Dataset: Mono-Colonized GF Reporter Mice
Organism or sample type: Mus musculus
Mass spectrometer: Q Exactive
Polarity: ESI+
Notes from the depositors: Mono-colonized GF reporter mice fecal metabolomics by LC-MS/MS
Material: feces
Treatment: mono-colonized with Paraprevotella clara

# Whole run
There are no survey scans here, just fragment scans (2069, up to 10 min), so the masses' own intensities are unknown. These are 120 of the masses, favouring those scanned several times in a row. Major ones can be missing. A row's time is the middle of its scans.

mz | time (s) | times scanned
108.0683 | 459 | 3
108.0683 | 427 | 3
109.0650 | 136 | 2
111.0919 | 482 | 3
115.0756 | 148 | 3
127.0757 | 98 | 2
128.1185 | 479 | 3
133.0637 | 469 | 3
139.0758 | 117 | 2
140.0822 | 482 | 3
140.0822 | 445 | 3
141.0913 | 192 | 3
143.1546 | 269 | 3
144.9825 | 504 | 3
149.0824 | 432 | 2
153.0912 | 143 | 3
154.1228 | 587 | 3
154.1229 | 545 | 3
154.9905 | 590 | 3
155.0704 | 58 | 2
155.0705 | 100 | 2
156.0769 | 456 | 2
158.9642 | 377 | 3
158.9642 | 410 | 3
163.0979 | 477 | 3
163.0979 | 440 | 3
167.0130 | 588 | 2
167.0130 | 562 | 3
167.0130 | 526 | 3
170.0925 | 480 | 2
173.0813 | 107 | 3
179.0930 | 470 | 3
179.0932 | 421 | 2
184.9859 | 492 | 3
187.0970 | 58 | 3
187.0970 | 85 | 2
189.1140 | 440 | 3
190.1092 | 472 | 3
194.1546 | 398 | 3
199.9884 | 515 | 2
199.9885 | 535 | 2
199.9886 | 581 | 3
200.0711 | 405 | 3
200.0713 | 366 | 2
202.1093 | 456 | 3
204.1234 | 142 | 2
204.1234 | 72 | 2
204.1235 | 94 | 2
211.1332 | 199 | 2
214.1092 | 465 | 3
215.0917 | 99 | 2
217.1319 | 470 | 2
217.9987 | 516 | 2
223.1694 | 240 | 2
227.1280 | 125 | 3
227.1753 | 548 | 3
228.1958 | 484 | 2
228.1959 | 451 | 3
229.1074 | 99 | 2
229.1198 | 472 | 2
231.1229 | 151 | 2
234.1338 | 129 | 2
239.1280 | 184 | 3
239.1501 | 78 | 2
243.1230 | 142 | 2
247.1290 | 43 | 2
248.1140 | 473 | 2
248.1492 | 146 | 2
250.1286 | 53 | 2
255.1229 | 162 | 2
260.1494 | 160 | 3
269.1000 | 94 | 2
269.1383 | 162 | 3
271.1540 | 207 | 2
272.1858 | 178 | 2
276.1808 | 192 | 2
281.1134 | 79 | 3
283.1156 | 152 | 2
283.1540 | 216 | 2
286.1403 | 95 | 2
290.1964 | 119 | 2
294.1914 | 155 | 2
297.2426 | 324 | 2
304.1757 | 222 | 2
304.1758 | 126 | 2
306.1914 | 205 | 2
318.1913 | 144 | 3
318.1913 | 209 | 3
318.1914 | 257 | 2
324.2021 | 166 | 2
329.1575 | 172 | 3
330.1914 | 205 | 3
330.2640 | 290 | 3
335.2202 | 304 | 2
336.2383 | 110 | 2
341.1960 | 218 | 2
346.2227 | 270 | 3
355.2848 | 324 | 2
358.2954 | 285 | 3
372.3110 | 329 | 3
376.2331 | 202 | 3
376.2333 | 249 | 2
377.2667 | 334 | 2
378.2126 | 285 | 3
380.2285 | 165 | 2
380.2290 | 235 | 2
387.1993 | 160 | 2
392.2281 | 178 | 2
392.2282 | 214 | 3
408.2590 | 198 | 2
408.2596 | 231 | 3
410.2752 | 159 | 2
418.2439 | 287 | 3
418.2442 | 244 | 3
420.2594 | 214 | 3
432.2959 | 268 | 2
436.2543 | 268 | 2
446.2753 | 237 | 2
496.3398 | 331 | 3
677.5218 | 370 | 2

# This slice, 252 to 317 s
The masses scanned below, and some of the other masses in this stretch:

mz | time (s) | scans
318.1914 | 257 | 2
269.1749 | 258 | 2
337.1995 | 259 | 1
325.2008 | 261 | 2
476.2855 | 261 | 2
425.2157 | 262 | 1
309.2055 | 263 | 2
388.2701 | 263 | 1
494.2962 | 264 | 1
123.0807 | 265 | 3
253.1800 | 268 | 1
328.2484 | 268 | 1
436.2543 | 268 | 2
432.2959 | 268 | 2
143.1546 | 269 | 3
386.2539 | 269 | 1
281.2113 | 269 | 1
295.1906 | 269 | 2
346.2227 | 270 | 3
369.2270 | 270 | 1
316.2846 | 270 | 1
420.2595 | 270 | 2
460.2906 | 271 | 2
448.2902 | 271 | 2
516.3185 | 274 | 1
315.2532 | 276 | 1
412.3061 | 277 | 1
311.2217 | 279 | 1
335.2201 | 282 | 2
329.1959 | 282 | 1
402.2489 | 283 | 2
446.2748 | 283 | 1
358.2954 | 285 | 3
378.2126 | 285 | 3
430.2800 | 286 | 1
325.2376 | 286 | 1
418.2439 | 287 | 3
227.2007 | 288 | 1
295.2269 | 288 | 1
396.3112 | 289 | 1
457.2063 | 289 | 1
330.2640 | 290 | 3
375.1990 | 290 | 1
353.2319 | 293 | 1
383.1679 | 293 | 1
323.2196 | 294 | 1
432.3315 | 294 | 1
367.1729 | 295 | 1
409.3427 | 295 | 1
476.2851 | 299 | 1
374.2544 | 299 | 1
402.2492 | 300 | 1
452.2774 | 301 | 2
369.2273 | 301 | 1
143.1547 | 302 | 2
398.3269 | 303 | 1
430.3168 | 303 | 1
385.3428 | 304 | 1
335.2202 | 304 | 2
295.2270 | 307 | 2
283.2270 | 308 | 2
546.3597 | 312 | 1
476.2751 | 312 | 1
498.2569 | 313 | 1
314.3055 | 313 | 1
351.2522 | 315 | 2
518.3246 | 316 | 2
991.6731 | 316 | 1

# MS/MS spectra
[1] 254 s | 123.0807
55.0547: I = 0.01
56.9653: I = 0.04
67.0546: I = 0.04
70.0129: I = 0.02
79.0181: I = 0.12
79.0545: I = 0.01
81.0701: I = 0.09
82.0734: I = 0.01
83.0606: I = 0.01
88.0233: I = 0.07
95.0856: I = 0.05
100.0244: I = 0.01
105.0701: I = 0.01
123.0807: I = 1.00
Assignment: C8H11O+; most likely C8H10O as [M+H]+. No structure assigned.
Peak assignments: 55.0547 C4H7+ (C4H4O lost) | 67.0546 C5H7+ (C3H4O lost) | 79.0181 C5H3O+ (C3H8 lost) | 79.0545 C6H7+ (C2H4O lost) | 81.0701 C6H9+ (C2H2O lost) | 95.0856 C7H11+ (CO lost) | 105.0701 C8H9+ (H2O lost)

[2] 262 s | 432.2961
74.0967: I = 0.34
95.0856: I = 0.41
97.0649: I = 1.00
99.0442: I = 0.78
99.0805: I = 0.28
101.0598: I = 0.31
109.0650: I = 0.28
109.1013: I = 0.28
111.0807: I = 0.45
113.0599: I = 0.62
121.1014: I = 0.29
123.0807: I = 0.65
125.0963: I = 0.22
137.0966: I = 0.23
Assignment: The ion is C22H42NO7+.
Peak assignments: 95.0856 C7H11+ | 97.0649 C6H9O+ | 99.0442 C5H7O2+ | 99.0805 C6H11O+ | 101.0598 C5H9O2+ | 109.0650 C7H9O+ | 109.1013 C8H13+ | 111.0807 C7H11O+ | 113.0599 C6H9O2+ | 125.0963 C8H13O+

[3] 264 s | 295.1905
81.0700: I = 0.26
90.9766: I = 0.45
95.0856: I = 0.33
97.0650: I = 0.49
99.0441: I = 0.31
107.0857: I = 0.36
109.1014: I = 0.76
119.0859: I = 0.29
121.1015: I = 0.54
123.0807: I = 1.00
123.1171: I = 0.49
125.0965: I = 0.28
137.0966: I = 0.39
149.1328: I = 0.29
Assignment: The ion is C17H27O4+.
Peak assignments: 81.0700 C6H9+ | 95.0856 C7H11+ | 97.0650 C6H9O+ | 99.0441 C5H7O2+ | 107.0857 C8H11+ | 109.1014 C8H13+ | 119.0859 C9H11+ | 123.1171 C9H15+ | 125.0965 C8H13O+ | 149.1328 C11H17+

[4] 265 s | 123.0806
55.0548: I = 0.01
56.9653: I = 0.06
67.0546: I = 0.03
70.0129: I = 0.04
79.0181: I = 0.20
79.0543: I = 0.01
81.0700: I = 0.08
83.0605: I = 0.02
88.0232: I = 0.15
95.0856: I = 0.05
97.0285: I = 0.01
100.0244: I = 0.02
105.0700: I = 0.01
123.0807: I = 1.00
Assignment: C8H11O+; most likely C8H10O as [M+H]+. No structure assigned.
Peak assignments: 55.0548 C4H7+ (C4H4O lost) | 67.0546 C5H7+ (C3H4O lost) | 79.0181 C5H3O+ (C3H8 lost) | 79.0543 C6H7+ (C2H4O lost) | 81.0700 C6H9+ (C2H2O lost) | 95.0856 C7H11+ (CO lost) | 105.0700 C8H9+ (H2O lost)

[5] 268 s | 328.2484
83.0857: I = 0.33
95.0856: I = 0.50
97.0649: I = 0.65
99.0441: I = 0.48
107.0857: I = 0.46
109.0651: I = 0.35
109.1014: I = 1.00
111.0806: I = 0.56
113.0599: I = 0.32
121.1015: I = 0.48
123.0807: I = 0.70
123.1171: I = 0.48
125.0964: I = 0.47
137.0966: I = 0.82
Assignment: The ion is C18H34NO4+.
Peak assignments: 83.0857 C6H11+ | 95.0856 C7H11+ | 97.0649 C6H9O+ | 99.0441 C5H7O2+ | 107.0857 C8H11+ | 109.0651 C7H9O+ | 109.1014 C8H13+ | 111.0806 C7H11O+ | 113.0599 C6H9O2+ | 123.1171 C9H15+ | 125.0964 C8H13O+

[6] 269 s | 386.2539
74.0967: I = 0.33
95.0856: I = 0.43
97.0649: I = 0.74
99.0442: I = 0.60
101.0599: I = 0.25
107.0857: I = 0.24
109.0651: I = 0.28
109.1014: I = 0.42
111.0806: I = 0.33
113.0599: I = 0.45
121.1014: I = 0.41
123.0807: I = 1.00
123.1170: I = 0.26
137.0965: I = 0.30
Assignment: Best ion formula, uncertain: C20H36NO6+.
Peak assignments: 95.0856 C7H11+ | 97.0649 C6H9O+ | 99.0442 C5H7O2+ | 101.0599 C5H9O2+ | 107.0857 C8H11+ | 109.0651 C7H9O+ | 109.1014 C8H13+ | 111.0806 C7H11O+ | 113.0599 C6H9O2+ | 123.1170 C9H15+

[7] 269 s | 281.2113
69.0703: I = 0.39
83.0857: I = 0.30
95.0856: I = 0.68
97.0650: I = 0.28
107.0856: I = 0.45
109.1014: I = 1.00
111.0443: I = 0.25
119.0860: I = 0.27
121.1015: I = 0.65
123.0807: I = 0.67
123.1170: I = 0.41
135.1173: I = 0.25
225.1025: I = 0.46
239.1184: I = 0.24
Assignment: The ion is C17H29O3+.
Peak assignments: 69.0703 C5H9+ | 83.0857 C6H11+ | 95.0856 C7H11+ | 97.0650 C6H9O+ | 107.0856 C8H11+ | 109.1014 C8H13+ | 111.0443 C6H7O2+ | 119.0860 C9H11+ | 123.1170 C9H15+ | 135.1173 C10H15+

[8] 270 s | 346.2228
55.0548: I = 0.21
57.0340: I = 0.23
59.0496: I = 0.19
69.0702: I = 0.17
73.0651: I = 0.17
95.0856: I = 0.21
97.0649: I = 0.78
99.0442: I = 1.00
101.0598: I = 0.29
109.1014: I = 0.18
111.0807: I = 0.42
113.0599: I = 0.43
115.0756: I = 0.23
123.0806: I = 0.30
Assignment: The ion is C17H32NO6+.
Peak assignments: 55.0548 C4H7+ | 57.0340 C3H5O+ | 59.0496 C3H7O+ | 69.0702 C5H9+ | 73.0651 C4H9O+ | 95.0856 C7H11+ | 97.0649 C6H9O+ | 99.0442 C5H7O2+ | 101.0598 C5H9O2+ | 109.1014 C8H13+ | 111.0807 C7H11O+ | 113.0599 C6H9O2+ | 115.0756 C6H11O2+

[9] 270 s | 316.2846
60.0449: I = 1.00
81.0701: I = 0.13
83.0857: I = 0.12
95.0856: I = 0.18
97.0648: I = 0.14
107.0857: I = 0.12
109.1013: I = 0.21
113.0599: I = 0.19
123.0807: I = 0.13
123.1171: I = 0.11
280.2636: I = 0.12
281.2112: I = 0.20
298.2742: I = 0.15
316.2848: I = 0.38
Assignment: Best ion formula, uncertain: C18H38NO3+.
Peak assignments: 60.0449 C2H6NO+ | 81.0701 C6H9+ | 83.0857 C6H11+ | 95.0856 C7H11+ | 97.0648 C6H9O+ | 107.0857 C8H11+ | 109.1013 C8H13+ | 113.0599 C6H9O2+ | 123.1171 C9H15+ | 280.2636 C18H34NO+ (2 H2O lost) | 298.2742 C18H36NO2+ (H2O lost) | 316.2848 C18H38NO3+ (precursor)

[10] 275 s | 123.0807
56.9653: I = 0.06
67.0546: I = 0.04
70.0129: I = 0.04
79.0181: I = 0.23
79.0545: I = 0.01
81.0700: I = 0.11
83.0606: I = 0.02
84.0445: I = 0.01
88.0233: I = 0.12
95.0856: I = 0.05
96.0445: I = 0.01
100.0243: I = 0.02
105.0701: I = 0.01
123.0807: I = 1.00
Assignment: C8H11O+; most likely C8H10O as [M+H]+. No structure assigned.
Peak assignments: 67.0546 C5H7+ (C3H4O lost) | 79.0181 C5H3O+ (C3H8 lost) | 79.0545 C6H7+ (C2H4O lost) | 81.0700 C6H9+ (C2H2O lost) | 95.0856 C7H11+ (CO lost) | 105.0701 C8H9+ (H2O lost)

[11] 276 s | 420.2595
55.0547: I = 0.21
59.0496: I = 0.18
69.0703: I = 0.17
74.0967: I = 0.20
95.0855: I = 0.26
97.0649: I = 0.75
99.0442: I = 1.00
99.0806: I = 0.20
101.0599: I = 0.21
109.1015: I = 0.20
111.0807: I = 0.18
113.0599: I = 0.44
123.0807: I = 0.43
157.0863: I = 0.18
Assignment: The ion is C20H38NO8+.
Peak assignments: 55.0547 C4H7+ | 59.0496 C3H7O+ | 69.0703 C5H9+ | 95.0855 C7H11+ | 97.0649 C6H9O+ | 99.0442 C5H7O2+ | 99.0806 C6H11O+ | 101.0599 C5H9O2+ | 109.1015 C8H13+ | 111.0807 C7H11O+ | 113.0599 C6H9O2+ | 157.0863 C8H13O3+

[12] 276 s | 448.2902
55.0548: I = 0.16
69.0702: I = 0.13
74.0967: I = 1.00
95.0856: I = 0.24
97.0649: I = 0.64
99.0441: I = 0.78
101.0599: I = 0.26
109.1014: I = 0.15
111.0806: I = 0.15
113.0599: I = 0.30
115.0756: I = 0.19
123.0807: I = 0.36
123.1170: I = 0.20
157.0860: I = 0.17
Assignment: The ion is C22H42NO8+.
Peak assignments: 55.0548 C4H7+ | 69.0702 C5H9+ | 95.0856 C7H11+ | 97.0649 C6H9O+ | 99.0441 C5H7O2+ | 101.0599 C5H9O2+ | 109.1014 C8H13+ | 111.0806 C7H11O+ | 113.0599 C6H9O2+ | 115.0756 C6H11O2+ | 123.1170 C9H15+ | 157.0860 C8H13O3+

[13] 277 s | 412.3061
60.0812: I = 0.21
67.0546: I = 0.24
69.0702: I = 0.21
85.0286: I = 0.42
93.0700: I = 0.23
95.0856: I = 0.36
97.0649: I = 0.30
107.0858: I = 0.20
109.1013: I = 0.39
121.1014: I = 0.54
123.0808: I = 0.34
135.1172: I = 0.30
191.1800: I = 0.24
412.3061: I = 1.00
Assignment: Fragments are those of a acylcarnitine. Mass fits CAR 16:2;O, C23H41NO5, as [M+H]+.
Peak assignments: 60.0812 C3H10N+ | 67.0546 C5H7+ | 69.0702 C5H9+ | 85.0286 C4H5O2+ | 93.0700 C7H9+ | 95.0856 C7H11+ | 97.0649 C6H9O+ | 107.0858 C8H11+ | 109.1013 C8H13+ | 135.1172 C10H15+ | 191.1800 C14H23+ | 412.3061 C23H42NO5+ (precursor)

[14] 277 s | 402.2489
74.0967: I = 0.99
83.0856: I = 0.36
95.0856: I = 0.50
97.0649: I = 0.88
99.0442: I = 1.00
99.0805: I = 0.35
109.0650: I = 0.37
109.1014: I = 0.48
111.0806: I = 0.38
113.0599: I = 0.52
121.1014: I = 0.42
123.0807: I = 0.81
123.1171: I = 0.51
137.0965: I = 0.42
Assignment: Best ion formula, uncertain: C20H36NO7+.
Peak assignments: 83.0856 C6H11+ | 95.0856 C7H11+ | 97.0649 C6H9O+ | 99.0442 C5H7O2+ | 99.0805 C6H11O+ | 109.0650 C7H9O+ | 109.1014 C8H13+ | 111.0806 C7H11O+ | 113.0599 C6H9O2+ | 123.1171 C9H15+

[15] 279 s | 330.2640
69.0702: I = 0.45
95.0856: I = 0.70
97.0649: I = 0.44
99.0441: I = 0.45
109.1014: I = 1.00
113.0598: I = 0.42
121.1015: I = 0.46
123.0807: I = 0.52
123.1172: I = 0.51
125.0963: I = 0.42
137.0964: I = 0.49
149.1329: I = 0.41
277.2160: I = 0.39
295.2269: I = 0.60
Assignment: The ion is C18H36NO4+.
Peak assignments: 69.0702 C5H9+ | 95.0856 C7H11+ | 97.0649 C6H9O+ | 99.0441 C5H7O2+ | 109.1014 C8H13+ | 113.0598 C6H9O2+ | 123.1172 C9H15+ | 125.0963 C8H13O+ | 149.1329 C11H17+ | 277.2160 C18H29O2+ (2 H2O + NH3 lost) | 295.2269 C18H31O3+ (H2O + NH3 lost)

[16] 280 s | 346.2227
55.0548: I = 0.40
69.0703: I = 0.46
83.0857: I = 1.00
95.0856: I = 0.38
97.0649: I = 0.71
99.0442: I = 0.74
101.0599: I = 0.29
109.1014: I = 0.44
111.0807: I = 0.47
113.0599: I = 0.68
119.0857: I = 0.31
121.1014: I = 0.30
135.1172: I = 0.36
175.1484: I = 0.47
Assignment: Best ion formula, uncertain: C17H32NO6+.
Peak assignments: 55.0548 C4H7+ | 69.0703 C5H9+ | 83.0857 C6H11+ | 95.0856 C7H11+ | 97.0649 C6H9O+ | 99.0442 C5H7O2+ | 101.0599 C5H9O2+ | 109.1014 C8H13+ | 111.0807 C7H11O+ | 113.0599 C6H9O2+ | 119.0857 C9H11+ | 135.1172 C10H15+ | 175.1484 C13H19+

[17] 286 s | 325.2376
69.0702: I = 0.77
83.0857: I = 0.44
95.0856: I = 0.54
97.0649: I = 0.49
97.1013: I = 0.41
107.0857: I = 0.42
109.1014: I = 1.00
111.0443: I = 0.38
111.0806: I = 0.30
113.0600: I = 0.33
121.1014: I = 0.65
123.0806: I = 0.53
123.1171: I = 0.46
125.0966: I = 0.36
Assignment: The ion is C19H33O4+.
Peak assignments: 69.0702 C5H9+ | 83.0857 C6H11+ | 95.0856 C7H11+ | 97.0649 C6H9O+ | 97.1013 C7H13+ | 107.0857 C8H11+ | 109.1014 C8H13+ | 111.0443 C6H7O2+ | 111.0806 C7H11O+ | 113.0600 C6H9O2+ | 123.1171 C9H15+ | 125.0966 C8H13O+

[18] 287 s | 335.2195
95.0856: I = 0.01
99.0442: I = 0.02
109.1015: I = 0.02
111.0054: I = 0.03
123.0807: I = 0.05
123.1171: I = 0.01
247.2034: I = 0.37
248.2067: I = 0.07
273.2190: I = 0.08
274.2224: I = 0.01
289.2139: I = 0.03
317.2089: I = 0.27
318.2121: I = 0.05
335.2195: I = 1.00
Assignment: C18H32NaO4+; most likely C18H32O4 as [M+Na]+. No structure assigned.
Peak assignments: 99.0442 C5H7O2+ | 109.1015 C8H13+ | 111.0054 C3H4NaO3+ | 247.2034 C15H28NaO+ (C3H4O3 lost) | 273.2190 C17H30NaO+ (CH2O3 lost) | 289.2139 C17H30NaO2+ (CH2O2 lost) | 317.2089 C18H30NaO3+ (H2O lost) | 335.2195 C18H32NaO4+ (precursor)

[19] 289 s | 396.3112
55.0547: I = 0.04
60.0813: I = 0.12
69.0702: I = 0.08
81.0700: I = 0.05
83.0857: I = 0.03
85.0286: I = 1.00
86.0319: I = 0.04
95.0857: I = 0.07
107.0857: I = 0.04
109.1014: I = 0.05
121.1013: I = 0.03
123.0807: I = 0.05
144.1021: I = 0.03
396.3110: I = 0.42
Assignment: The ion is C23H42NO4+. Likely class: Fatty Acyls.
Peak assignments: 55.0547 C4H7+ | 60.0813 C3H10N+ | 69.0702 C5H9+ | 81.0700 C6H9+ | 85.0286 C4H5O2+ | 95.0857 C7H11+ | 109.1014 C8H13+ | 396.3110 C23H42NO4+ (precursor)

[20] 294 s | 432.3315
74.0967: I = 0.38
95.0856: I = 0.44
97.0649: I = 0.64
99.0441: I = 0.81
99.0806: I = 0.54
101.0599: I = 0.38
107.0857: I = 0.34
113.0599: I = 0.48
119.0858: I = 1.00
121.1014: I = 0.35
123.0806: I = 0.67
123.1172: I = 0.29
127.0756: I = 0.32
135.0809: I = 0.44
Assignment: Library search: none. Candidate ion formulas, none certain: C23H46NO6+ 0.64. Assuming C23H46NO6+: assigned product ions: 135.0809 C9H11O+, 127.0756 C7H11O2+, 123.1172 C9H15+, 119.0858 C9H11+, 113.0599 C6H9O2+, 107.0857 C8H11+, 101.0599 C5H9O2+, 99.0806 C6H11O+, 99.0441 C5H7O2+, 97.0649 C6H9O+, 95.0856 C7H11+.

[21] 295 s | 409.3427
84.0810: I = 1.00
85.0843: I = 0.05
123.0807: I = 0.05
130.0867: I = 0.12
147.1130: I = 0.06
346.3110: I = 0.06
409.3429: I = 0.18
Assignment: C24H45N2O3+; most likely C24H44N2O3 as [M+H]+. No structure assigned. Likely class: Carboxylic acids and derivatives.
Peak assignments: 84.0810 C5H10N+ | 130.0867 C6H12NO2+ | 147.1130 C6H15N2O2+ | 346.3110 C23H40NO+ (CH5NO2 lost) | 409.3429 C24H45N2O3+ (precursor)

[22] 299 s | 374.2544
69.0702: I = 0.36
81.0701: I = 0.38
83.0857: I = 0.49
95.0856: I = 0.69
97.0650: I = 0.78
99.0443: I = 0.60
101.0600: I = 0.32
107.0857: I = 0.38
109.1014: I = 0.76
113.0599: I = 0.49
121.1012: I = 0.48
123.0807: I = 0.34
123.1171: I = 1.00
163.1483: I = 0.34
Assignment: C19H36NO6+; most likely C19H32O6 as [M+NH4]+. No structure assigned.
Peak assignments: 69.0702 C5H9+ | 81.0701 C6H9+ | 83.0857 C6H11+ | 95.0856 C7H11+ | 97.0650 C6H9O+ | 99.0443 C5H7O2+ | 101.0600 C5H9O2+ | 107.0857 C8H11+ | 109.1014 C8H13+ | 113.0599 C6H9O2+ | 123.1171 C9H15+ | 163.1483 C12H19+

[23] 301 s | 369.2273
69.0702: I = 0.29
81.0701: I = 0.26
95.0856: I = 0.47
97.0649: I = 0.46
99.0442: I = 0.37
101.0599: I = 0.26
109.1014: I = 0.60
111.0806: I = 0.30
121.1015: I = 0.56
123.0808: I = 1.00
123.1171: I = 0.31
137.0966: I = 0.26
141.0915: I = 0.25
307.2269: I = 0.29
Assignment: The ion is C20H33O6+.
Peak assignments: 69.0702 C5H9+ | 81.0701 C6H9+ | 95.0856 C7H11+ | 97.0649 C6H9O+ | 99.0442 C5H7O2+ | 101.0599 C5H9O2+ | 109.1014 C8H13+ | 111.0806 C7H11O+ | 123.1171 C9H15+ | 141.0915 C8H13O2+ | 307.2269 C19H31O3+ (CH2O3 lost)

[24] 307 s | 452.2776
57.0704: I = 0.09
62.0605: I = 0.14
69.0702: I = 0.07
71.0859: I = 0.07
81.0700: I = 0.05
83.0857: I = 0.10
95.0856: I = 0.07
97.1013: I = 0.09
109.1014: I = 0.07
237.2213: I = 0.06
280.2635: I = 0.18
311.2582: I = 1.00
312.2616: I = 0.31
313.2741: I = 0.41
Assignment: Level 3: LPE 16:1 | C21H42NO7P | [M+H]+.
Peak assignments: 57.0704 C4H9+ | 62.0605 C2H8NO+ | 69.0702 C5H9+ | 71.0859 C5H11+ | 81.0700 C6H9+ | 83.0857 C6H11+ | 95.0856 C7H11+ | 97.1013 C7H13+ | 109.1014 C8H13+ | 237.2213 C16H29O+ | 280.2635 C18H34NO+ | 311.2582 C19H35O3+ | 313.2741 C19H37O3+

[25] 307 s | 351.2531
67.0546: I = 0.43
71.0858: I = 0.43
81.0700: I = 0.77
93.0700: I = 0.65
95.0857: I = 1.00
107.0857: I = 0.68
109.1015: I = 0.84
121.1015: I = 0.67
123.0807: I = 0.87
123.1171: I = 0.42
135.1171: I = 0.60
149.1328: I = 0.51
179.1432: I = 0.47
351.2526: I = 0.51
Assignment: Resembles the [M+H]+ spectrum of FA 18:3;O (m/z 295.2268); the precursor differs by +C3H4O. Likely C21H34O4, observed as [M+H]+. The scaffold is a hypothesis.
Peak assignments: 67.0546 C5H7+ | 71.0858 C5H11+ | 81.0700 C6H9+ | 93.0700 C7H9+ | 95.0857 C7H11+ | 107.0857 C8H11+ | 109.1015 C8H13+ | 123.1171 C9H15+ | 135.1171 C10H15+ | 149.1328 C11H17+ | 179.1432 C12H19O+ | 351.2526 C21H35O4+ (precursor)

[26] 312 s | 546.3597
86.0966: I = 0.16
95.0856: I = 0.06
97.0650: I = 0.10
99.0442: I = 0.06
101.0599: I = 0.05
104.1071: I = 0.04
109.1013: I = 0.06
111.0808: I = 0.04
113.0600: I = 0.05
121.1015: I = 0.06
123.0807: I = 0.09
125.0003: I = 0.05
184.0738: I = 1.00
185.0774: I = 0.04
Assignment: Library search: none. Candidate ion formulas, none certain: C35H48NO4+ 0.11. Small ions: 113.0600 C6H9O2+, 109.1013 C8H13+, 101.0599 C5H9O2+, 99.0442 C5H7O2+, 97.0650 C6H9O+, 95.0856 C7H11+, 86.0966 C5H12N+.

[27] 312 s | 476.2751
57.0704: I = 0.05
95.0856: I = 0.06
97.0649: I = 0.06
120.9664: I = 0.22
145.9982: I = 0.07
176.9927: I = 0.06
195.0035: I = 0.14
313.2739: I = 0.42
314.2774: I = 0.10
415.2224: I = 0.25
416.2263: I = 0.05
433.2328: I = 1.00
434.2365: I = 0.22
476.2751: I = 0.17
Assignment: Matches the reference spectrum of LPE 16:0: C21H44NO7P, ion [M+Na]+. Branching and the place of the chain on the backbone are not determined.
Peak assignments: 57.0704 C4H9+ | 95.0856 C7H11+ | 145.9982 C2H6NNaO3P+ | 176.9927 C3H7NaO5P+ | 195.0035 C3H9NaO6P+ | 313.2739 C19H37O3+ | 415.2224 C19H37NaO6P+ (C2H7NO lost) | 433.2328 C19H39NaO7P+ (C2H5N lost) | 476.2751 C21H44NNaO7P+ (precursor)

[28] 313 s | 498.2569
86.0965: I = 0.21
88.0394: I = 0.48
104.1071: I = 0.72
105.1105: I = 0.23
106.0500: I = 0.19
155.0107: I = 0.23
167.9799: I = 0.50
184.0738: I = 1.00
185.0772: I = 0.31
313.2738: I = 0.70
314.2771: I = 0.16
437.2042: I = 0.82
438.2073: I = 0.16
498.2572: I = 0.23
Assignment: Comes out with scan 27, and together they fit one molecule, C21H44NO7P, as [M+Na]+ there and [M+2Na-H]+ here. Going by this scan only: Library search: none. Formula: undetermined. Small ions: 106.0500 C3H8NO3+, 104.1071 C5H14NO+, 88.0394 C3H6NO2+, 86.0965 C5H12N+. Commonly read as 104.1071 (choline), though other structures fit.

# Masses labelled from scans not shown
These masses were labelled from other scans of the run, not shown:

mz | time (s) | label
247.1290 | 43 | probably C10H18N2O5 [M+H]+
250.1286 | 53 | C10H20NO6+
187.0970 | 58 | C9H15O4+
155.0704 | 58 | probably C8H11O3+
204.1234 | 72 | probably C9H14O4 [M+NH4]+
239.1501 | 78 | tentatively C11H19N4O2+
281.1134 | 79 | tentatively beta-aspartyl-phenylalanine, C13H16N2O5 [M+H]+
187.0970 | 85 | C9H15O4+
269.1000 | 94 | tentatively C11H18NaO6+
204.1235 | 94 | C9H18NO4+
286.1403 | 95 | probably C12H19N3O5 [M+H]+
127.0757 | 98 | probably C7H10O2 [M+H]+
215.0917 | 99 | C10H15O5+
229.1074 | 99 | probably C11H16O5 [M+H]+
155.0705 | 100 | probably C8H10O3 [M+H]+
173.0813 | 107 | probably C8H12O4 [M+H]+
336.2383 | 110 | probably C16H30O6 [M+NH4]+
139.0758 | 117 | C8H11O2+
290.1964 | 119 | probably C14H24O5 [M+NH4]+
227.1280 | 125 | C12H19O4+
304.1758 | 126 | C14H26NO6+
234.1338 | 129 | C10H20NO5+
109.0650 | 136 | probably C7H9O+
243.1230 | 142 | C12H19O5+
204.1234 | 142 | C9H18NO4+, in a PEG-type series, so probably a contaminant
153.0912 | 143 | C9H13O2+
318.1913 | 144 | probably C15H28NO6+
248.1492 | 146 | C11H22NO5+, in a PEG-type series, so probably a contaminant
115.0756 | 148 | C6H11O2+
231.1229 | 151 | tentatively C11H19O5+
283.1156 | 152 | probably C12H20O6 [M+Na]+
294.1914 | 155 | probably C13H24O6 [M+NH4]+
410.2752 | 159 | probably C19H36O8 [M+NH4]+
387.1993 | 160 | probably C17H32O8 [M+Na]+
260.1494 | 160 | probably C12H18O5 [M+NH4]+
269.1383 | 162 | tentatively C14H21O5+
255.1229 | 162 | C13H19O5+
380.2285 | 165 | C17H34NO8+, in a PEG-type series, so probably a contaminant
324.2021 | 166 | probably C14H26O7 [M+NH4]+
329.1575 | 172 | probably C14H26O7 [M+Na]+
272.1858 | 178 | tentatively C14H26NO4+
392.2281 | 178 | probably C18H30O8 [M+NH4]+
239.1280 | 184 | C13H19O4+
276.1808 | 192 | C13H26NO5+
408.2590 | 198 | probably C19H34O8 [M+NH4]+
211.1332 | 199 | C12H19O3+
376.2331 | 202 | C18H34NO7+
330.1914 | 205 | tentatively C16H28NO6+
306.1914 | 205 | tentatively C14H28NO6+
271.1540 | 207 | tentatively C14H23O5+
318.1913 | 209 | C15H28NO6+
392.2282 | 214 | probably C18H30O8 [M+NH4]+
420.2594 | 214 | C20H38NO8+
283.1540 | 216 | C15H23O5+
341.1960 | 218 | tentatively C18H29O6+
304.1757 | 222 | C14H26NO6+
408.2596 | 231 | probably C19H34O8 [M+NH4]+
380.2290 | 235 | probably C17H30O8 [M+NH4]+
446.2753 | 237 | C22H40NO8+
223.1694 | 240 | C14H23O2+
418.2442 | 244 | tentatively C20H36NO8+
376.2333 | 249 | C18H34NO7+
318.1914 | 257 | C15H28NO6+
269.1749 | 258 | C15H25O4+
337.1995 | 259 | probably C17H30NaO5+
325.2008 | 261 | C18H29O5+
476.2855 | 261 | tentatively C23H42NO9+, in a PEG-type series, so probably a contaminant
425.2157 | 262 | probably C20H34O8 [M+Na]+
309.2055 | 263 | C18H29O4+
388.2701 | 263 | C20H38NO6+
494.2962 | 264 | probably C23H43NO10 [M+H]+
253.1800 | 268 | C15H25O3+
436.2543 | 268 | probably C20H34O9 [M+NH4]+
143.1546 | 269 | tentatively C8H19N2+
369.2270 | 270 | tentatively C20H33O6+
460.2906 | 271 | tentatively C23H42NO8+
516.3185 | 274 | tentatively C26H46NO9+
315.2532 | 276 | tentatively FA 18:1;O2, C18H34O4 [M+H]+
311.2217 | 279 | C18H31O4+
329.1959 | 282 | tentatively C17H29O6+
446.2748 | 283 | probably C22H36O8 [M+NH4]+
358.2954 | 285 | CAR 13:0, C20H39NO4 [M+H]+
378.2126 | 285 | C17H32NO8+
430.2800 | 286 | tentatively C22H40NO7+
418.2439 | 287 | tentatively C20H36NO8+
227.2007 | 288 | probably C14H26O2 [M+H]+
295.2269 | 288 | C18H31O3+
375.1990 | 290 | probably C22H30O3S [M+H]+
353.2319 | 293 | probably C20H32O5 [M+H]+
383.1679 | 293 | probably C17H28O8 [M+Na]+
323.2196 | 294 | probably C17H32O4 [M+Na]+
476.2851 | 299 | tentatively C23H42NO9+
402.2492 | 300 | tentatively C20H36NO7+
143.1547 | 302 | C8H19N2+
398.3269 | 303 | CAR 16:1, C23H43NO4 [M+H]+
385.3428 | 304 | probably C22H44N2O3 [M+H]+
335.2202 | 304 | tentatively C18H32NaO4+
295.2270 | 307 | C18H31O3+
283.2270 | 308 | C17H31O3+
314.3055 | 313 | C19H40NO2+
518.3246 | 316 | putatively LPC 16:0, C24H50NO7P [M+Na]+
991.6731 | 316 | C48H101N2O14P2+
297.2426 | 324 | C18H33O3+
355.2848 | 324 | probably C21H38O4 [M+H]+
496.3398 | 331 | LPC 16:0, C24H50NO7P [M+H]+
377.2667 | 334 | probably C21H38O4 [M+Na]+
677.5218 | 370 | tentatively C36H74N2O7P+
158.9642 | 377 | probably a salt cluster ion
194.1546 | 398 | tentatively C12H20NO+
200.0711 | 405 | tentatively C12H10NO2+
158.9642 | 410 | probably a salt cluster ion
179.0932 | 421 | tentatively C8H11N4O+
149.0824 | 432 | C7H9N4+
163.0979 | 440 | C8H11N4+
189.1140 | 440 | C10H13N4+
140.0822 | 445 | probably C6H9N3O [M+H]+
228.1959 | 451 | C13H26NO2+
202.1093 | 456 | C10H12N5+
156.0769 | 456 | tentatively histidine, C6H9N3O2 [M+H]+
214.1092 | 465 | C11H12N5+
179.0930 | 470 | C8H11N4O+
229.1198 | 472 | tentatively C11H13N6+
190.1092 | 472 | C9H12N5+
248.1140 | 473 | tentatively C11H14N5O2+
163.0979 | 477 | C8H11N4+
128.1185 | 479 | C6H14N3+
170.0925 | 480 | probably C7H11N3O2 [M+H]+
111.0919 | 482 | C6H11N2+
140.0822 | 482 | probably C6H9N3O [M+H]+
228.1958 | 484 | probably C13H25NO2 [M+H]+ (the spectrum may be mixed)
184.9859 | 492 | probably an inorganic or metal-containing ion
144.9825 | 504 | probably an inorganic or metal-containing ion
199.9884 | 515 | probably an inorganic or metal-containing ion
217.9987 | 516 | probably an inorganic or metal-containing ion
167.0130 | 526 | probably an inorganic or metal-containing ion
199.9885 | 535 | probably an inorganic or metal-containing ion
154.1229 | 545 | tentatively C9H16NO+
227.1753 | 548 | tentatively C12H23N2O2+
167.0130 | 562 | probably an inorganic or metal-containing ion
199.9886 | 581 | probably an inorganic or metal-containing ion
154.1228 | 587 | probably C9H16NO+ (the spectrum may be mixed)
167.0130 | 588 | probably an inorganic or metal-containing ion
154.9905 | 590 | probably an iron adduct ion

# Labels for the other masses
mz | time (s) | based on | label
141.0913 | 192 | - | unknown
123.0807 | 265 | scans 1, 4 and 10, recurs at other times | probably C8H10O [M+H]+ (perhaps background, or a peak's tail)
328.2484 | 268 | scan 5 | C18H34NO4+
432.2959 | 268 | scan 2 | C22H42NO7+
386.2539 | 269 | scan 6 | tentatively C20H36NO6+
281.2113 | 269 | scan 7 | C17H29O3+
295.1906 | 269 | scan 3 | C17H27O4+
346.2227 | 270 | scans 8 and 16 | C17H32NO6+
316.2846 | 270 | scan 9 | tentatively C18H38NO3+
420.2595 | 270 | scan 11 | C20H38NO8+
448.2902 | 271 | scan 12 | C22H42NO8+
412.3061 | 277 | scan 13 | CAR 16:2;O, C23H41NO5 [M+H]+
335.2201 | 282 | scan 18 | probably C18H32O4 [M+Na]+
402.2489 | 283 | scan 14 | tentatively C20H36NO7+
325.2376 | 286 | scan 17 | C19H33O4+
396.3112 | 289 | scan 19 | C23H42NO4+
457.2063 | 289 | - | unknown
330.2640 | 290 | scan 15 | C18H36NO4+
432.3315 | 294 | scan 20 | unknown
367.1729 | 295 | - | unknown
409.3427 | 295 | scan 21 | probably C24H44N2O3 [M+H]+
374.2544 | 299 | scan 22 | probably C19H32O6 [M+NH4]+
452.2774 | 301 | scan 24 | LPE 16:1, C21H42NO7P [M+H]+
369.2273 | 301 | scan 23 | C20H33O6+
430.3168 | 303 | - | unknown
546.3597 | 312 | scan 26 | unknown
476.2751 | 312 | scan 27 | putatively LPE 16:0, C21H44NO7P [M+Na]+
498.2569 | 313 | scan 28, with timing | probably [M+2Na-H]+ of the molecule that gives 476.2751 (putatively LPE 16:0)
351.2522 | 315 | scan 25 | probably C21H34O4 [M+H]+
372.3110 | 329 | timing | probably [M+NH4]+ of the molecule that gives 355.2848 (C21H38O4)
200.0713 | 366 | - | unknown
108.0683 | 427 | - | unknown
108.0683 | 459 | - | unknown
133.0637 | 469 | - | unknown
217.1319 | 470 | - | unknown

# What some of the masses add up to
- At 312 s, 2 masses probably come from one molecule, putatively LPE 16:0 (C21H44NO7P): 476.2751 [M+Na]+ and 498.2569 [M+2Na-H]+.
- At 324 s, 2 masses probably come from one molecule, C21H38O4: 355.2848 [M+H]+ and 372.3110 [M+NH4]+.